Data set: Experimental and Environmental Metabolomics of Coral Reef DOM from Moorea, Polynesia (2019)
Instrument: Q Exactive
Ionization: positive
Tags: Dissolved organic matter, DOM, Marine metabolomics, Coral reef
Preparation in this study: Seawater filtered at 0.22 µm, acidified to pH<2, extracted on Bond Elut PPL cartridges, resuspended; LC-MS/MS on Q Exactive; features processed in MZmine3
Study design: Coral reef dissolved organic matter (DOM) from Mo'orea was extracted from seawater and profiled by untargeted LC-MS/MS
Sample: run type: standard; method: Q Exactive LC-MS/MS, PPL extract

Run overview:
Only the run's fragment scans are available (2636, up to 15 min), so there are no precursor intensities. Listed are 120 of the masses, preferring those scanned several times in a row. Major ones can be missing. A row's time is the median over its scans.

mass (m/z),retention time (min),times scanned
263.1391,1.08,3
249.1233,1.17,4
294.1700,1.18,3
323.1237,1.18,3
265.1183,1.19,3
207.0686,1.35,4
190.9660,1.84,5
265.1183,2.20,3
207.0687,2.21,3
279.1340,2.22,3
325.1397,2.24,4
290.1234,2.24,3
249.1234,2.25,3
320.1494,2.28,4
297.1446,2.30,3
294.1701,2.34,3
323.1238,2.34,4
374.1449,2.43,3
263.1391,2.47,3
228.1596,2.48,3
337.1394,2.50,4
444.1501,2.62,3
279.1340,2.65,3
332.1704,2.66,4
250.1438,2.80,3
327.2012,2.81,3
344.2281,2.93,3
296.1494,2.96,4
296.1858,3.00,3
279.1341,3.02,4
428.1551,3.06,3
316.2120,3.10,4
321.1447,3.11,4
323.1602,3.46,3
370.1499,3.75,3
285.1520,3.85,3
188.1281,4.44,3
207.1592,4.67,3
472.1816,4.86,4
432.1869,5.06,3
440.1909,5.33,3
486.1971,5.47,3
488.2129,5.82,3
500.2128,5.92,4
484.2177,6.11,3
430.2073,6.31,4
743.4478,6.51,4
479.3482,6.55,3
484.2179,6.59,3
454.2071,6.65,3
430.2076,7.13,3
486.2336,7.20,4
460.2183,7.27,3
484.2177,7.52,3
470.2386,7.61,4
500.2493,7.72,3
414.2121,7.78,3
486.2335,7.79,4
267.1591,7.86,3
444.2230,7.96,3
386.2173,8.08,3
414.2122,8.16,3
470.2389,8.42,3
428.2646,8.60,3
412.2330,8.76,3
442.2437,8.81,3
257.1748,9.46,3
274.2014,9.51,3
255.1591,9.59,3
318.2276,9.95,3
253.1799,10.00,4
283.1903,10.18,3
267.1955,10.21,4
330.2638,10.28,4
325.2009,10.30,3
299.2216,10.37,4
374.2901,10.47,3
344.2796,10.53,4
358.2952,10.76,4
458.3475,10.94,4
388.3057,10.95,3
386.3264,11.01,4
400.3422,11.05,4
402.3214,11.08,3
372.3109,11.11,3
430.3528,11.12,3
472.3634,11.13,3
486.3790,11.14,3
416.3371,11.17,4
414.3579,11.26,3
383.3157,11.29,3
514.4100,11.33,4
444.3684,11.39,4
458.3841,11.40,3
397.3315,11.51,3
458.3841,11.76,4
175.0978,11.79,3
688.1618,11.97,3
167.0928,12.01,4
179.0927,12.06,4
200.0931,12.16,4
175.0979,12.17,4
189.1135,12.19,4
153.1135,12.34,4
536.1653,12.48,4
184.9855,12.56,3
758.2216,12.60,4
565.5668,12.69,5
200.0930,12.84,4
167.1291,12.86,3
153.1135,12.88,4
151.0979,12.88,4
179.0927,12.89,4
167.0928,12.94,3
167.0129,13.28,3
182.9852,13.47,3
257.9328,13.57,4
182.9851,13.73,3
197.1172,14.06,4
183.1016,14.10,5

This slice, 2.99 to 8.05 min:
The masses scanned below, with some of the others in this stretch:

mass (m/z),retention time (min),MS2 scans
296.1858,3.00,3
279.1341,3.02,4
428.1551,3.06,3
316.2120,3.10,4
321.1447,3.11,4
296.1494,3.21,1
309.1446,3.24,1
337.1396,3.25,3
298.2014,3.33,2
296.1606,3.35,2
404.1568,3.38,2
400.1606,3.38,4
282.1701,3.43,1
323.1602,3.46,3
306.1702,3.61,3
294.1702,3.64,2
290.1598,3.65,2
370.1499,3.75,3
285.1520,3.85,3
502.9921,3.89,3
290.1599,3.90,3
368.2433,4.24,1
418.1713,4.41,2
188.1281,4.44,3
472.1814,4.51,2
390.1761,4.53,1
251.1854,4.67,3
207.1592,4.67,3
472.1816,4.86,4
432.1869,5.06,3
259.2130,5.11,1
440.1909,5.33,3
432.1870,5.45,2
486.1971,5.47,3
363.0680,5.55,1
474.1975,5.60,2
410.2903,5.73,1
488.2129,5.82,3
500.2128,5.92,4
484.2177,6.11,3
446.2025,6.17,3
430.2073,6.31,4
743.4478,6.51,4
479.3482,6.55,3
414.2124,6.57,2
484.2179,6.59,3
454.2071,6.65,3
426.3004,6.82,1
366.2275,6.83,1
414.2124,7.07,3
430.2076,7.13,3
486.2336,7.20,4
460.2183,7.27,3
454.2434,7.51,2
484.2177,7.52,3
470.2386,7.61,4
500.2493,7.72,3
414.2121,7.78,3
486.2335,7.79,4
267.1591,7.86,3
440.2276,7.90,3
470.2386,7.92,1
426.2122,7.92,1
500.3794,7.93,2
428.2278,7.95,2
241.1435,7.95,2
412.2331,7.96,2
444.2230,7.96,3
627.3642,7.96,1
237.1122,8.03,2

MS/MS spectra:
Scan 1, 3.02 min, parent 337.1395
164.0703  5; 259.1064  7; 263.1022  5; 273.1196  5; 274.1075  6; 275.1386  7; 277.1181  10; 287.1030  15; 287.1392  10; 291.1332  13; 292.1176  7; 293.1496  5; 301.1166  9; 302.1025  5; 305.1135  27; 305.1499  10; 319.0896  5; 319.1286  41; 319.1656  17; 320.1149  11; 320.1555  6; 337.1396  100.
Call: Composition C16H21N2O6+; not identified further. (p = 0.99).
Fragment ions: m/z 337.1396 C16H21N2O6+ precursor | m/z 319.1286 C16H19N2O5+ (H2O lost) | m/z 305.1135 C15H17N2O5+ (CH4O lost) | m/z 302.1025 C16H16NO5+ (H2O + NH3 lost) | m/z 293.1496 C15H21N2O4+ (CO2 lost) | m/z 292.1176 C15H18NO5+ (CH3NO lost) | m/z 291.1332 C15H19N2O4+ (CH2O2 lost) | m/z 287.1030 C15H15N2O4+ | m/z 277.1181 C14H17N2O4+ (C2H4O2 lost) | m/z 275.1386 C15H19N2O3+ (CH2O3 lost) | m/z 274.1075 C15H16NO4+ (CH5NO2 lost) | m/z 263.1022 C13H15N2O4+ (C3H6O2 lost) | m/z 164.0703 C9H10NO2+

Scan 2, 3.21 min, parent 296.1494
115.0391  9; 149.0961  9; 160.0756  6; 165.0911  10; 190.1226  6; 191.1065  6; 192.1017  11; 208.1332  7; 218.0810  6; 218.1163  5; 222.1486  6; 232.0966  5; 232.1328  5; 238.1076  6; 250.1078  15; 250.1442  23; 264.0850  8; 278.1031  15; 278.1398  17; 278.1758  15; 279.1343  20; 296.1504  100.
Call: Composition C15H22NO5+; not identified further. (p = 0.97).
Fragment ions: m/z 296.1504 C15H22NO5+ precursor | m/z 278.1398 C15H20NO4+ (H2O lost) | m/z 250.1442 C14H20NO3+ (CH2O2 lost) | m/z 250.1078 C13H16NO4+ (C2H6O lost) | m/z 238.1076 C12H16NO4+ (C3H6O lost) | m/z 232.1328 C14H18NO2+ (CH2O2 + H2O lost) | m/z 232.0966 C13H14NO3+ | m/z 222.1486 C13H20NO2+ (C2H2O3 lost) | m/z 218.0810 C12H12NO3+ | m/z 208.1332 C12H18NO2+ (C3H4O3 lost) | m/z 192.1017 C11H14NO2+ | m/z 191.1065 C12H15O2+ | m/z 190.1226 C12H16NO+ | m/z 165.0911 C10H13O2+ | m/z 160.0756 C10H10NO+ | m/z 149.0961 C10H13O+ | m/z 115.0391 C5H7O3+

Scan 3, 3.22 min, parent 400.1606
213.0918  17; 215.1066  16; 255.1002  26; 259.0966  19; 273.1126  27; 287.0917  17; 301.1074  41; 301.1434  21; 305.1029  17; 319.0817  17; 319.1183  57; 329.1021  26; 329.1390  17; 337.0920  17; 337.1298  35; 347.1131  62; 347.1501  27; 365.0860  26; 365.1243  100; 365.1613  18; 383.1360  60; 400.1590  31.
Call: Ion C18H26NO9+, likely [M+NH4]+ of C18H22O9; structure open. (p = 0.96).
Fragment ions: m/z 400.1590 C18H26NO9+ precursor | m/z 365.1243 C18H21O8+ (H2O + NH3 lost) | m/z 347.1131 C18H19O7+ (2 H2O + NH3 lost) | m/z 337.0920 C16H17O8+ | m/z 329.1021 C18H17O6+ | m/z 319.1183 C17H19O6+ | m/z 319.0817 C16H15O7+ | m/z 305.1029 C16H17O6+ | m/z 301.1074 C17H17O5+ | m/z 287.0917 C16H15O5+ | m/z 273.1126 C16H17O4+ | m/z 259.0966 C15H15O4+ | m/z 215.1066 C14H15O2+ | m/z 213.0918 C14H13O2+

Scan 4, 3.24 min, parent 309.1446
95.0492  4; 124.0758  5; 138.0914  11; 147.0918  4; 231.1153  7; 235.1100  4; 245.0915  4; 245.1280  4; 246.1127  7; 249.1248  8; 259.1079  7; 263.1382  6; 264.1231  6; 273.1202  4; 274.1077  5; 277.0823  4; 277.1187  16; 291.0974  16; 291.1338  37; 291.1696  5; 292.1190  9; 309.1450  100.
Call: Composition C15H21N2O5+; not identified further. (p = 0.99).
Fragment ions: m/z 309.1450 C15H21N2O5+ precursor | m/z 292.1190 C15H18NO5+ (NH3 lost) | m/z 291.1338 C15H19N2O4+ (H2O lost) | m/z 277.1187 C14H17N2O4+ (CH4O lost) | m/z 274.1077 C15H16NO4+ (H2O + NH3 lost) | m/z 264.1231 C14H18NO4+ (CH3NO lost) | m/z 263.1382 C14H19N2O3+ (CH2O2 lost) | m/z 259.1079 C14H15N2O3+ | m/z 246.1127 C14H16NO3+ (CH5NO2 lost) | m/z 245.1280 C14H17N2O2+ (CH2O2 + H2O lost) | m/z 245.0915 C13H13N2O3+ | m/z 147.0918 C9H11N2+ | m/z 138.0914 C8H12NO+ | m/z 124.0758 C7H10NO+ | m/z 95.0492 C6H7O+

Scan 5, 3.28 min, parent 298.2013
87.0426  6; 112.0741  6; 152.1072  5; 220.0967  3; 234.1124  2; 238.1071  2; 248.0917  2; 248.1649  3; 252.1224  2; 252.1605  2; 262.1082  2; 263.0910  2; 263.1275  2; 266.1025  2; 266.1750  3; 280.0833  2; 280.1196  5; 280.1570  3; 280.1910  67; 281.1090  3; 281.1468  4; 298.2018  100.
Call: Ion C16H28NO4+, likely [M+H]+ of C16H27NO4; structure open. (p = 0.86).
Fragment ions: m/z 298.2018 C16H28NO4+ precursor | m/z 280.1910 C16H26NO3+ (H2O lost) | m/z 248.1649 C15H22NO2+ | m/z 152.1072 C9H14NO+

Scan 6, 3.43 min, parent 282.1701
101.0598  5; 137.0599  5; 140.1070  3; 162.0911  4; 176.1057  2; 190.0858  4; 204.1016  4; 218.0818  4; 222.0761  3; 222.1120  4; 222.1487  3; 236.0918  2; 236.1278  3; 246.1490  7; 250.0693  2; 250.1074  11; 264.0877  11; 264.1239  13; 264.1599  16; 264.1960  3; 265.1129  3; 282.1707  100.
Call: Ion formula probably C15H24NO4+. (p = 0.75).
Fragment ions: m/z 282.1707 C15H24NO4+ precursor | m/z 264.1599 C15H22NO3+ (H2O lost) | m/z 246.1490 C15H20NO2+ (2 H2O lost) | m/z 236.1278 C13H18NO3+ (C2H6O lost) | m/z 222.1487 C13H20NO2+ (C2H4O2 lost) | m/z 222.1120 C12H16NO3+ (C3H8O lost) | m/z 204.1016 C12H14NO2+ | m/z 162.0911 C10H12NO+ | m/z 140.1070 C8H14NO+ | m/z 137.0599 C8H9O2+ | m/z 101.0598 C5H9O2+

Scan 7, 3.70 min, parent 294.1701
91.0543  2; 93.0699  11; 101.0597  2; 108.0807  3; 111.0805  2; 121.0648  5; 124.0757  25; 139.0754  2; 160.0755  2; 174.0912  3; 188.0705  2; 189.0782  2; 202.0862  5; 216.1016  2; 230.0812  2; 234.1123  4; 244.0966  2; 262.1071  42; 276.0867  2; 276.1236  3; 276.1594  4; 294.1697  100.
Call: Ion formula probably C16H24NO4+. This scan alone may not settle the call.

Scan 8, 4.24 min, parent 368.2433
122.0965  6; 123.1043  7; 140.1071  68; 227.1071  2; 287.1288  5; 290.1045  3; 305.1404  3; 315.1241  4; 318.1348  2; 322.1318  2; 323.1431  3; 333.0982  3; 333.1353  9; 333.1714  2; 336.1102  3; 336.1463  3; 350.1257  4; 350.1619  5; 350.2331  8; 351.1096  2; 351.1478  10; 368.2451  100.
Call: Ion C20H34NO5+, likely [M+H]+ of C20H33NO5; structure open. (p = 0.71).
Fragment ions: m/z 368.2451 C20H34NO5+ precursor | m/z 350.2331 C20H32NO4+ (H2O lost) | m/z 140.1071 C8H14NO+ | m/z 122.0965 C8H12N+

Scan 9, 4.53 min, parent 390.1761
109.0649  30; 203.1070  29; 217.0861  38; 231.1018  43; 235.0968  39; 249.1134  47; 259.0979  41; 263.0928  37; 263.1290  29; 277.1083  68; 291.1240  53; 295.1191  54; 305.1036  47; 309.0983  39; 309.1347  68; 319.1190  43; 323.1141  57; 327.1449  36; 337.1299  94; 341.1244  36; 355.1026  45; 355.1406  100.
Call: Ion C17H28NO9+, likely [M+NH4]+ of C17H24O9; structure open.

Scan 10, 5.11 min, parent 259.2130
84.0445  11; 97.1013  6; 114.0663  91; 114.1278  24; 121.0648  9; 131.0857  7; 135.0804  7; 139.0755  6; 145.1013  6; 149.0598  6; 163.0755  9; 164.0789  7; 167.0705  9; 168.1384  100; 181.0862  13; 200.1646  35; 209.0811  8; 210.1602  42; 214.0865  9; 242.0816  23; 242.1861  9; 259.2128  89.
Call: Ion C12H27N4O2+, likely [M+H]+ of C12H26N4O2; structure open. (p = 0.80).
Fragment ions: m/z 259.2128 C12H27N4O2+ precursor | m/z 242.1861 C12H24N3O2+ (NH3 lost) | m/z 210.1602 C11H20N3O+ | m/z 200.1646 C11H22NO2+ (CH5N3 lost) | m/z 168.1384 C10H18NO+ (C2H9N3O lost) | m/z 139.0755 C8H11O2+ | m/z 135.0804 C9H11O+ | m/z 131.0857 C10H11+ | m/z 121.0648 C8H9O+ | m/z 114.1278 C7H16N+ | m/z 114.0663 C4H8N3O+ | m/z 97.1013 C7H13+ | m/z 84.0445 C4H6NO+

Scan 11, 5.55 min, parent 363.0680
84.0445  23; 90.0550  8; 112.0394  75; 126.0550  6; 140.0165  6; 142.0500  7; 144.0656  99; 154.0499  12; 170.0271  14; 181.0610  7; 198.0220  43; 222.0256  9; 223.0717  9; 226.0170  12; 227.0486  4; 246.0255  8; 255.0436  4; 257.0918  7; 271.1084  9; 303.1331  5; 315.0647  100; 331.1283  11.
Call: Ion C13H19N2O6S2+, likely [M+H]+ of C13H18N2O6S2; structure open. (p = 0.87).
Fragment ions: m/z 315.0647 C12H15N2O6S+ (CH4S lost) | m/z 255.0436 C10H11N2O4S+ | m/z 246.0255 C9H12NO3S2+ | m/z 227.0486 C9H11N2O3S+ | m/z 226.0170 C9H8NO4S+ | m/z 223.0717 C10H11N2O4+ | m/z 222.0256 C7H12NO3S2+ | m/z 198.0220 C8H8NO3S+ | m/z 181.0610 C8H9N2O3+ | m/z 170.0271 C7H8NO2S+ | m/z 154.0499 C7H8NO3+ | m/z 144.0656 C6H10NO3+ | m/z 142.0500 C6H8NO3+ | m/z 140.0165 C6H6NOS+ | m/z 126.0550 C6H8NO2+ | m/z 112.0394 C5H6NO2+ | m/z 90.0550 C3H8NO2+ | m/z 84.0445 C4H6NO+

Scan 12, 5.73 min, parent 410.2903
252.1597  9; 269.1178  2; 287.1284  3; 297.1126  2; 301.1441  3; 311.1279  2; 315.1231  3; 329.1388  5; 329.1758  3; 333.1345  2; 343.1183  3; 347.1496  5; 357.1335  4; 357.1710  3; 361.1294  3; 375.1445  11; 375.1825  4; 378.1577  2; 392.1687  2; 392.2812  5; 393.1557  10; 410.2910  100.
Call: Ion formula probably C23H40NO5+. This spectrum alone may not be enough to confirm it.

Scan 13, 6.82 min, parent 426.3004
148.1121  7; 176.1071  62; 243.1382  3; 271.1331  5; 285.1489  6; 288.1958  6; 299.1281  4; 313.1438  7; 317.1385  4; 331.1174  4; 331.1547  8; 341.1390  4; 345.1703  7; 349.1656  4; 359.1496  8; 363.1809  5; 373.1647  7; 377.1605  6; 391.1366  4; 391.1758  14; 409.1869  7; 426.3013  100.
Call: Tentative formulas, best first: C27H40NO3+ 0.51. Top candidate: [M+H]+ of C27H39NO3. Under C27H40NO3+: assigned ions: 288.1958 C18H26NO2+, 285.1489 C18H21O3+, 271.1331 C17H19O3+, 243.1382 C16H19O2+, 176.1071 C11H14NO+, 148.1121 C10H14N+.

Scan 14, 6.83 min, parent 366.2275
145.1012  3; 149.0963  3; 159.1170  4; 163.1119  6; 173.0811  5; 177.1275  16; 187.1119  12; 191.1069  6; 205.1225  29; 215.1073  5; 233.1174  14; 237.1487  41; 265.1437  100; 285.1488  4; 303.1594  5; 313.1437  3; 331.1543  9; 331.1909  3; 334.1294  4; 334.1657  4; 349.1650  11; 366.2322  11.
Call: Ion C20H32NO5+, likely [M+NH4]+ of C20H28O5; structure open. (p = 0.87).
Fragment ions: m/z 303.1594 C18H23O4+ | m/z 265.1437 C15H21O4+ | m/z 237.1487 C14H21O3+ | m/z 233.1174 C14H17O3+ | m/z 205.1225 C13H17O2+ | m/z 191.1069 C12H15O2+ | m/z 187.1119 C13H15O+ | m/z 177.1275 C12H17O+ | m/z 173.0811 C8H13O4+ | m/z 163.1119 C11H15O+

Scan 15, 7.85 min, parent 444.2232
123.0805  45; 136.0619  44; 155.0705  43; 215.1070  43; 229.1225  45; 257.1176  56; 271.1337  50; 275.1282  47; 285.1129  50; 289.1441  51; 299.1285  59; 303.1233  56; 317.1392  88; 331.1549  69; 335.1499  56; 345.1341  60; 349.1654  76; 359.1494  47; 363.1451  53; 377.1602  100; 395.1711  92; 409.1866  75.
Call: Ion C21H34NO9+, likely [M+NH4]+ of C21H30O9; structure open. (p = 0.95).
Fragment ions: m/z 409.1866 C21H29O8+ (H2O + NH3 lost) | m/z 395.1711 C20H27O8+ | m/z 377.1602 C20H25O7+ | m/z 363.1451 C19H23O7+ | m/z 359.1494 C20H23O6+ | m/z 349.1654 C19H25O6+ | m/z 345.1341 C19H21O6+ | m/z 335.1499 C18H23O6+ | m/z 331.1549 C19H23O5+ | m/z 317.1392 C18H21O5+ | m/z 299.1285 C18H19O4+ | m/z 229.1225 C15H17O2+ | m/z 215.1070 C14H15O2+ | m/z 155.0705 C8H11O3+ | m/z 123.0805 C8H11O+

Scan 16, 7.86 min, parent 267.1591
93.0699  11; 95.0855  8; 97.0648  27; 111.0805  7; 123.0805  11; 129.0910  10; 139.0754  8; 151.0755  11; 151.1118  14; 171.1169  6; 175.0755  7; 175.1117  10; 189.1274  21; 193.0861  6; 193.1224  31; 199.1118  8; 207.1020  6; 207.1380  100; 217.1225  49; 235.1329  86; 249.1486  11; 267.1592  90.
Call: Composition C15H23O4+; not identified further. (p = 1.00).
Fragment ions: m/z 267.1592 C15H23O4+ precursor | m/z 249.1486 C15H21O3+ (H2O lost) | m/z 235.1329 C14H19O3+ (CH4O lost) | m/z 217.1225 C14H17O2+ | m/z 207.1380 C13H19O2+ (C2H4O2 lost) | m/z 207.1020 C12H15O3+ (C3H8O lost) | m/z 199.1118 C14H15O+ | m/z 193.1224 C12H17O2+ (C3H6O2 lost) | m/z 193.0861 C11H13O3+ (C4H10O lost) | m/z 189.1274 C13H17O+ (C2H6O3 lost) | m/z 175.1117 C12H15O+ (C3H8O3 lost) | m/z 171.1169 C13H15+ | m/z 151.1118 C10H15O+ | m/z 151.0755 C9H11O2+ | m/z 139.0754 C8H11O2+ | m/z 129.0910 C7H13O2+ | m/z 123.0805 C8H11O+ | m/z 111.0805 C7H11O+ | m/z 97.0648 C6H9O+ | m/z 95.0855 C7H11+ | m/z 93.0699 C7H9+

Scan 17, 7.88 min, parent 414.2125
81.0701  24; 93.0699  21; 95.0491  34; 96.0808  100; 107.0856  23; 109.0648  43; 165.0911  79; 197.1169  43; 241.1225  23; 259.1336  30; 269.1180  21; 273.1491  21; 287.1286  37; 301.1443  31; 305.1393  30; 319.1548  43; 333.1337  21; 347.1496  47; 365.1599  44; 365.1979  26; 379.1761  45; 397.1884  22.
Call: Composition C20H32NO8+; not identified further. (p = 1.00).
Fragment ions: m/z 379.1761 C20H27O7+ (H2O + NH3 lost) | m/z 365.1599 C19H25O7+ | m/z 347.1496 C19H23O6+ | m/z 333.1337 C18H21O6+ | m/z 319.1548 C18H23O5+ | m/z 305.1393 C17H21O5+ | m/z 301.1443 C18H21O4+ | m/z 287.1286 C17H19O4+ | m/z 273.1491 C17H21O3+ | m/z 269.1180 C17H17O3+ | m/z 197.1169 C11H17O3+ | m/z 165.0911 C10H13O2+ | m/z 109.0648 C7H9O+ | m/z 107.0856 C8H11+ | m/z 95.0491 C6H7O+ | m/z 93.0699 C7H9+ | m/z 81.0701 C6H9+

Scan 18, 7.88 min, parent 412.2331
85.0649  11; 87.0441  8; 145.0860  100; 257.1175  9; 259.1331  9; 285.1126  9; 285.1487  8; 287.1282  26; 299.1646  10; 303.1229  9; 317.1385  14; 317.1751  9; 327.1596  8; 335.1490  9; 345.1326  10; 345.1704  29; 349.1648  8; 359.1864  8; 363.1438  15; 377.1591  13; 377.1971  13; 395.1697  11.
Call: Ion C21H34NO7+, likely [M+NH4]+ of C21H30O7; structure open. (p = 0.95).
Fragment ions: m/z 377.1971 C21H29O6+ (H2O + NH3 lost) | m/z 359.1864 C21H27O5+ (2 H2O + NH3 lost) | m/z 349.1648 C19H25O6+ | m/z 345.1704 C20H25O5+ | m/z 335.1490 C18H23O6+ | m/z 327.1596 C20H23O4+ | m/z 317.1751 C19H25O4+ | m/z 317.1385 C18H21O5+ | m/z 299.1646 C19H23O3+ | m/z 285.1487 C18H21O3+ | m/z 145.0860 C7H13O3+ | m/z 87.0441 C4H7O2+ | m/z 85.0649 C5H9O+

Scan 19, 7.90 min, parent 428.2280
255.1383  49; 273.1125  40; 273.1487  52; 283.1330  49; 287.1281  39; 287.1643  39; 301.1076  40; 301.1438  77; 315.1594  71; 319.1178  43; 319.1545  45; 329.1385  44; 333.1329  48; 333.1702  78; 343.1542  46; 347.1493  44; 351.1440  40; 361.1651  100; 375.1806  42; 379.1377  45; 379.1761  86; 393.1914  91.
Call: Ion C21H34NO8+, likely [M+NH4]+ of C21H30O8; structure open. (p = 0.96).
Fragment ions: m/z 393.1914 C21H29O7+ (H2O + NH3 lost) | m/z 379.1761 C20H27O7+ | m/z 375.1806 C21H27O6+ (2 H2O + NH3 lost) | m/z 361.1651 C20H25O6+ | m/z 351.1440 C18H23O7+ | m/z 347.1493 C19H23O6+ | m/z 343.1542 C20H23O5+ | m/z 333.1702 C19H25O5+ | m/z 333.1329 C18H21O6+ | m/z 329.1385 C19H21O5+ | m/z 319.1545 C18H23O5+ | m/z 315.1594 C19H23O4+ | m/z 301.1438 C18H21O4+ | m/z 287.1643 C18H23O3+ | m/z 283.1330 C18H19O3+

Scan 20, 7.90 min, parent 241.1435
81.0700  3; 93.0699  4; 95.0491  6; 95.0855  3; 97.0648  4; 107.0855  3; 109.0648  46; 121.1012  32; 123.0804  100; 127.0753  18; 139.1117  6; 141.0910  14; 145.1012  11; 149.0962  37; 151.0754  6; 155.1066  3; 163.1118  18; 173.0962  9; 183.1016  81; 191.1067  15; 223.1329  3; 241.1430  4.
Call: Composition C13H21O4+; not identified further. (p = 1.00).
Fragment ions: m/z 241.1430 C13H21O4+ precursor | m/z 191.1067 C12H15O2+ | m/z 183.1016 C10H15O3+ (C3H6O lost) | m/z 173.0962 C12H13O+ | m/z 163.1118 C11H15O+ (C2H6O3 lost) | m/z 151.0754 C9H11O2+ (C4H10O2 lost) | m/z 149.0962 C10H13O+ (C3H8O3 lost) | m/z 145.1012 C11H13+ | m/z 141.0910 C8H13O2+ | m/z 139.1117 C9H15O+ | m/z 127.0753 C7H11O2+ | m/z 123.0804 C8H11O+ | m/z 121.1012 C9H13+ | m/z 109.0648 C7H9O+ | m/z 95.0491 C6H7O+ | m/z 93.0699 C7H9+

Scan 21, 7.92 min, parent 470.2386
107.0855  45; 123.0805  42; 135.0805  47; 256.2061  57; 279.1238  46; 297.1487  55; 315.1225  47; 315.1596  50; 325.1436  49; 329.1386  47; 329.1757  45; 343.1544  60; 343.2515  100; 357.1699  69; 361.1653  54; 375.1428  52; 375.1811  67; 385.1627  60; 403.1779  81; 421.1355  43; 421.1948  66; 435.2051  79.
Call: Composition C23H36NO9+; not identified further. (p = 1.00).
Fragment ions: m/z 375.1811 C21H27O6+ | m/z 361.1653 C20H25O6+ | m/z 357.1699 C21H25O5+ | m/z 343.1544 C20H23O5+ | m/z 329.1757 C20H25O4+ | m/z 325.1436 C20H21O4+ | m/z 279.1238 C15H19O5+ | m/z 256.2061 C18H26N+ | m/z 135.0805 C9H11O+ | m/z 123.0805 C8H11O+ | m/z 107.0855 C8H11+

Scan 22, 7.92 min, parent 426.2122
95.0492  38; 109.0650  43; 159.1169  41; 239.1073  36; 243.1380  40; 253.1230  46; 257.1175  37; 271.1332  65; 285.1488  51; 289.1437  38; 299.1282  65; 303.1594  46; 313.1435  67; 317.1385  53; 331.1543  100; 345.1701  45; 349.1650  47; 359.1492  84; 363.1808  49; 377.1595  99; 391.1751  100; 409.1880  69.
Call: Ion C21H32NO8+, likely [M+NH4]+ of C21H28O8; structure open. (p = 0.95).
Fragment ions: m/z 391.1751 C21H27O7+ (H2O + NH3 lost) | m/z 377.1595 C20H25O7+ | m/z 363.1808 C20H27O6+ (CH5NO2 lost) | m/z 359.1492 C20H23O6+ | m/z 349.1650 C19H25O6+ (C2H7NO2 lost) | m/z 345.1701 C20H25O5+ | m/z 331.1543 C19H23O5+ | m/z 317.1385 C18H21O5+ | m/z 313.1435 C19H21O4+ | m/z 303.1594 C18H23O4+ | m/z 299.1282 C18H19O4+ | m/z 289.1437 C17H21O4+ | m/z 285.1488 C18H21O3+ | m/z 243.1380 C16H19O2+ | m/z 159.1169 C12H15+ | m/z 109.0650 C7H9O+ | m/z 95.0492 C6H7O+

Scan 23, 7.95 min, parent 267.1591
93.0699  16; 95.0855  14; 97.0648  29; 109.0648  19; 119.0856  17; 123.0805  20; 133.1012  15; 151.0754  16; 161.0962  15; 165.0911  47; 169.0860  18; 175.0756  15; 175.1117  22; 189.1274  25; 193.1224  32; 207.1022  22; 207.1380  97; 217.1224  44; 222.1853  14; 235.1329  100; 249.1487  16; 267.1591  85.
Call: Composition C15H23O4+; not identified further. (p = 1.00).
Fragment ions: m/z 267.1591 C15H23O4+ precursor | m/z 249.1487 C15H21O3+ (H2O lost) | m/z 235.1329 C14H19O3+ (CH4O lost) | m/z 217.1224 C14H17O2+ | m/z 207.1380 C13H19O2+ (C2H4O2 lost) | m/z 207.1022 C12H15O3+ (C3H8O lost) | m/z 193.1224 C12H17O2+ (C3H6O2 lost) | m/z 189.1274 C13H17O+ (C2H6O3 lost) | m/z 175.1117 C12H15O+ (C3H8O3 lost) | m/z 169.0860 C9H13O3+ (C6H10O lost) | m/z 165.0911 C10H13O2+ | m/z 161.0962 C11H13O+ | m/z 151.0754 C9H11O2+ | m/z 133.1012 C10H13+ | m/z 123.0805 C8H11O+ | m/z 119.0856 C9H11+ | m/z 109.0648 C7H9O+ | m/z 97.0648 C6H9O+ | m/z 95.0855 C7H11+ | m/z 93.0699 C7H9+

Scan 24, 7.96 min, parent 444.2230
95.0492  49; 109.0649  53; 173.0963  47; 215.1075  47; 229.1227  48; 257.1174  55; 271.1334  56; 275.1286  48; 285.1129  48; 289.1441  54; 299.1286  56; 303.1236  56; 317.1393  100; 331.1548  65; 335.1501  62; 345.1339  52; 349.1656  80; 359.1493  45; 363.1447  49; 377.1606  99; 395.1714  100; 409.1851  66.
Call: Composition C21H34NO9+; not identified further. (p = 0.99).
Fragment ions: m/z 409.1851 C21H29O8+ (H2O + NH3 lost) | m/z 395.1714 C20H27O8+ | m/z 377.1606 C20H25O7+ | m/z 363.1447 C19H23O7+ | m/z 359.1493 C20H23O6+ | m/z 349.1656 C19H25O6+ | m/z 345.1339 C19H21O6+ | m/z 335.1501 C18H23O6+ | m/z 331.1548 C19H23O5+ | m/z 317.1393 C18H21O5+ | m/z 299.1286 C18H19O4+ | m/z 229.1227 C15H17O2+ | m/z 215.1075 C14H15O2+ | m/z 173.0963 C12H13O+ | m/z 109.0649 C7H9O+ | m/z 95.0492 C6H7O+

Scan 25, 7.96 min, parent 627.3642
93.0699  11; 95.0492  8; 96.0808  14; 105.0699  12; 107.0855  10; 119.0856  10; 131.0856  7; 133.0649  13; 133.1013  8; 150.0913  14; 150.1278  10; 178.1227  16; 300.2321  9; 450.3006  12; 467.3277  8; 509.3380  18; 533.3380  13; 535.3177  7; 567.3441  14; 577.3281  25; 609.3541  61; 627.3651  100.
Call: Ion formula probably C35H51N2O8+. (p = 0.72).
Fragment ions: m/z 627.3651 C35H51N2O8+ precursor | m/z 609.3541 C35H49N2O7+ (H2O lost) | m/z 577.3281 C34H45N2O6+ | m/z 567.3441 C33H47N2O6+ (C2H4O2 lost) | m/z 535.3177 C32H43N2O5+ (C3H8O3 lost) | m/z 533.3380 C33H45N2O4+ (C2H6O4 lost) | m/z 509.3380 C31H45N2O4+ | m/z 467.3277 C29H43N2O3+ | m/z 450.3006 C29H40NO3+ | m/z 300.2321 C20H30NO+ | m/z 178.1227 C11H16NO+ | m/z 150.1278 C10H16N+ | m/z 150.0913 C9H12NO+ | m/z 133.1013 C10H13+ | m/z 133.0649 C9H9O+ | m/z 131.0856 C10H11+ | m/z 119.0856 C9H11+ | m/z 107.0855 C8H11+ | m/z 105.0699 C8H9+ | m/z 96.0808 C6H10N+ | m/z 95.0492 C6H7O+ | m/z 93.0699 C7H9+

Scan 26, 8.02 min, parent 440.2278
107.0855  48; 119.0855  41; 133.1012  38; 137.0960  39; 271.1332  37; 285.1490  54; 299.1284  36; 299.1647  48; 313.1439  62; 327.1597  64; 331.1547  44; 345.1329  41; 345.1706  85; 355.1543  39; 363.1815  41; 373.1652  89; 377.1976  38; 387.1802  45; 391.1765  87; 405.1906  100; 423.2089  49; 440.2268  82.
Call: Ion C22H34NO8+, likely [M+NH4]+ of C22H30O8; structure open. (p = 0.93).
Fragment ions: m/z 440.2268 C22H34NO8+ precursor | m/z 405.1906 C22H29O7+ (H2O + NH3 lost) | m/z 391.1765 C21H27O7+ | m/z 387.1802 C22H27O6+ (2 H2O + NH3 lost) | m/z 373.1652 C21H25O6+ | m/z 363.1815 C20H27O6+ (C2H7NO2 lost) | m/z 355.1543 C21H23O5+ | m/z 345.1706 C20H25O5+ | m/z 345.1329 C19H21O6+ | m/z 331.1547 C19H23O5+ | m/z 327.1597 C20H23O4+ | m/z 313.1439 C19H21O4+ | m/z 299.1647 C19H23O3+ | m/z 137.0960 C9H13O+ | m/z 133.1012 C10H13+ | m/z 119.0855 C9H11+ | m/z 107.0855 C8H11+

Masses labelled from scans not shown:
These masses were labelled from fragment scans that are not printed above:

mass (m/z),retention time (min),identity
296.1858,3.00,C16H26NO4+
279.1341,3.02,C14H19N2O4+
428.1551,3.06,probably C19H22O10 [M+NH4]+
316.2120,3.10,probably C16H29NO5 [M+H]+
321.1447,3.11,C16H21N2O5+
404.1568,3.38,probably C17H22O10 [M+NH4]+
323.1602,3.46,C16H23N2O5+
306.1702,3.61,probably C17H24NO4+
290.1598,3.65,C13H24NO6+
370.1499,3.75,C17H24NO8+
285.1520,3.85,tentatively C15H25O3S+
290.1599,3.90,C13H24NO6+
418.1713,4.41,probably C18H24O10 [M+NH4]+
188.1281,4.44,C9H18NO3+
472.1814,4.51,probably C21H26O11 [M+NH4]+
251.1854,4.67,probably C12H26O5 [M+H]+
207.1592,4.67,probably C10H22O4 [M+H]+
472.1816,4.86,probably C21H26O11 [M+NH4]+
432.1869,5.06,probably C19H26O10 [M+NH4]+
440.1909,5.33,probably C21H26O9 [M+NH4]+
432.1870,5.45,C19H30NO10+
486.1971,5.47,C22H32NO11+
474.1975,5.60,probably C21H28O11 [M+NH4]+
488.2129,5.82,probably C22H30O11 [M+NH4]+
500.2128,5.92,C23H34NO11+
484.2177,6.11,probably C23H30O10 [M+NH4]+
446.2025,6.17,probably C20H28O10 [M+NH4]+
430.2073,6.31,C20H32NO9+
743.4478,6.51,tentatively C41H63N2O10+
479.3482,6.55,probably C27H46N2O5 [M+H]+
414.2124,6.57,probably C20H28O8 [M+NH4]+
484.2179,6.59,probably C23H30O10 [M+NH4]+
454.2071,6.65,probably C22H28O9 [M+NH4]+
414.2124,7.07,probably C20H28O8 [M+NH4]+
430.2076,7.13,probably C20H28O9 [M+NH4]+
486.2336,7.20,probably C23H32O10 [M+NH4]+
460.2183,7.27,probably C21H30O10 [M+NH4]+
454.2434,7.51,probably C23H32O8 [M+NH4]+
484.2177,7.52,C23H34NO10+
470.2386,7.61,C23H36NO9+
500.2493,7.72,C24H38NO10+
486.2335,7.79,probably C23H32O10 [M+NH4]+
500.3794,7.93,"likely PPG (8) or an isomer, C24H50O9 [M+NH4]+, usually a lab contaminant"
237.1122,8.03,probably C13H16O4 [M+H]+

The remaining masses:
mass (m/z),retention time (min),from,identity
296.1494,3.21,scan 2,C15H22NO5+
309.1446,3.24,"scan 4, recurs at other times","C15H21N2O5+ (perhaps background, or a peak's tail)"
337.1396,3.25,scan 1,C16H21N2O6+
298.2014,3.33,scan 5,probably C16H27NO4 [M+H]+
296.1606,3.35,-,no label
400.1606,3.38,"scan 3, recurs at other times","probably C18H22O9 [M+NH4]+ (perhaps background, or a peak's tail)"
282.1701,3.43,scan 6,tentatively C15H24NO4+
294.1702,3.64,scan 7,tentatively C16H24NO4+
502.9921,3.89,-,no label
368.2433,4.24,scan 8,probably C20H33NO5 [M+H]+
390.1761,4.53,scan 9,probably C17H24O9 [M+NH4]+
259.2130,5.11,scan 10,probably C12H26N4O2 [M+H]+
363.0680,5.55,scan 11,probably C13H18N2O6S2 [M+H]+
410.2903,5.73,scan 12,tentatively C23H40NO5+
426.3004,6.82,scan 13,no label
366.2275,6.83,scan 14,probably C20H28O5 [M+NH4]+
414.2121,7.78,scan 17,C20H32NO8+
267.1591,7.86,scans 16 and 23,C15H23O4+
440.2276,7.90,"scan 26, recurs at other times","probably C22H30O8 [M+NH4]+ (perhaps background, or a peak's tail)"
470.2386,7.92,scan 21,C23H36NO9+
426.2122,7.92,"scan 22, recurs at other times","probably C21H28O8 [M+NH4]+ (perhaps background, or a peak's tail)"
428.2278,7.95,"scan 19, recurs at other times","probably C21H30O8 [M+NH4]+ (perhaps background, or a peak's tail)"
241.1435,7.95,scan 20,C13H21O4+
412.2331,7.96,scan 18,probably C21H30O7 [M+NH4]+
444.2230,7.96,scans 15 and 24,probably C21H30O9 [M+NH4]+
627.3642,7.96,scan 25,tentatively C35H51N2O8+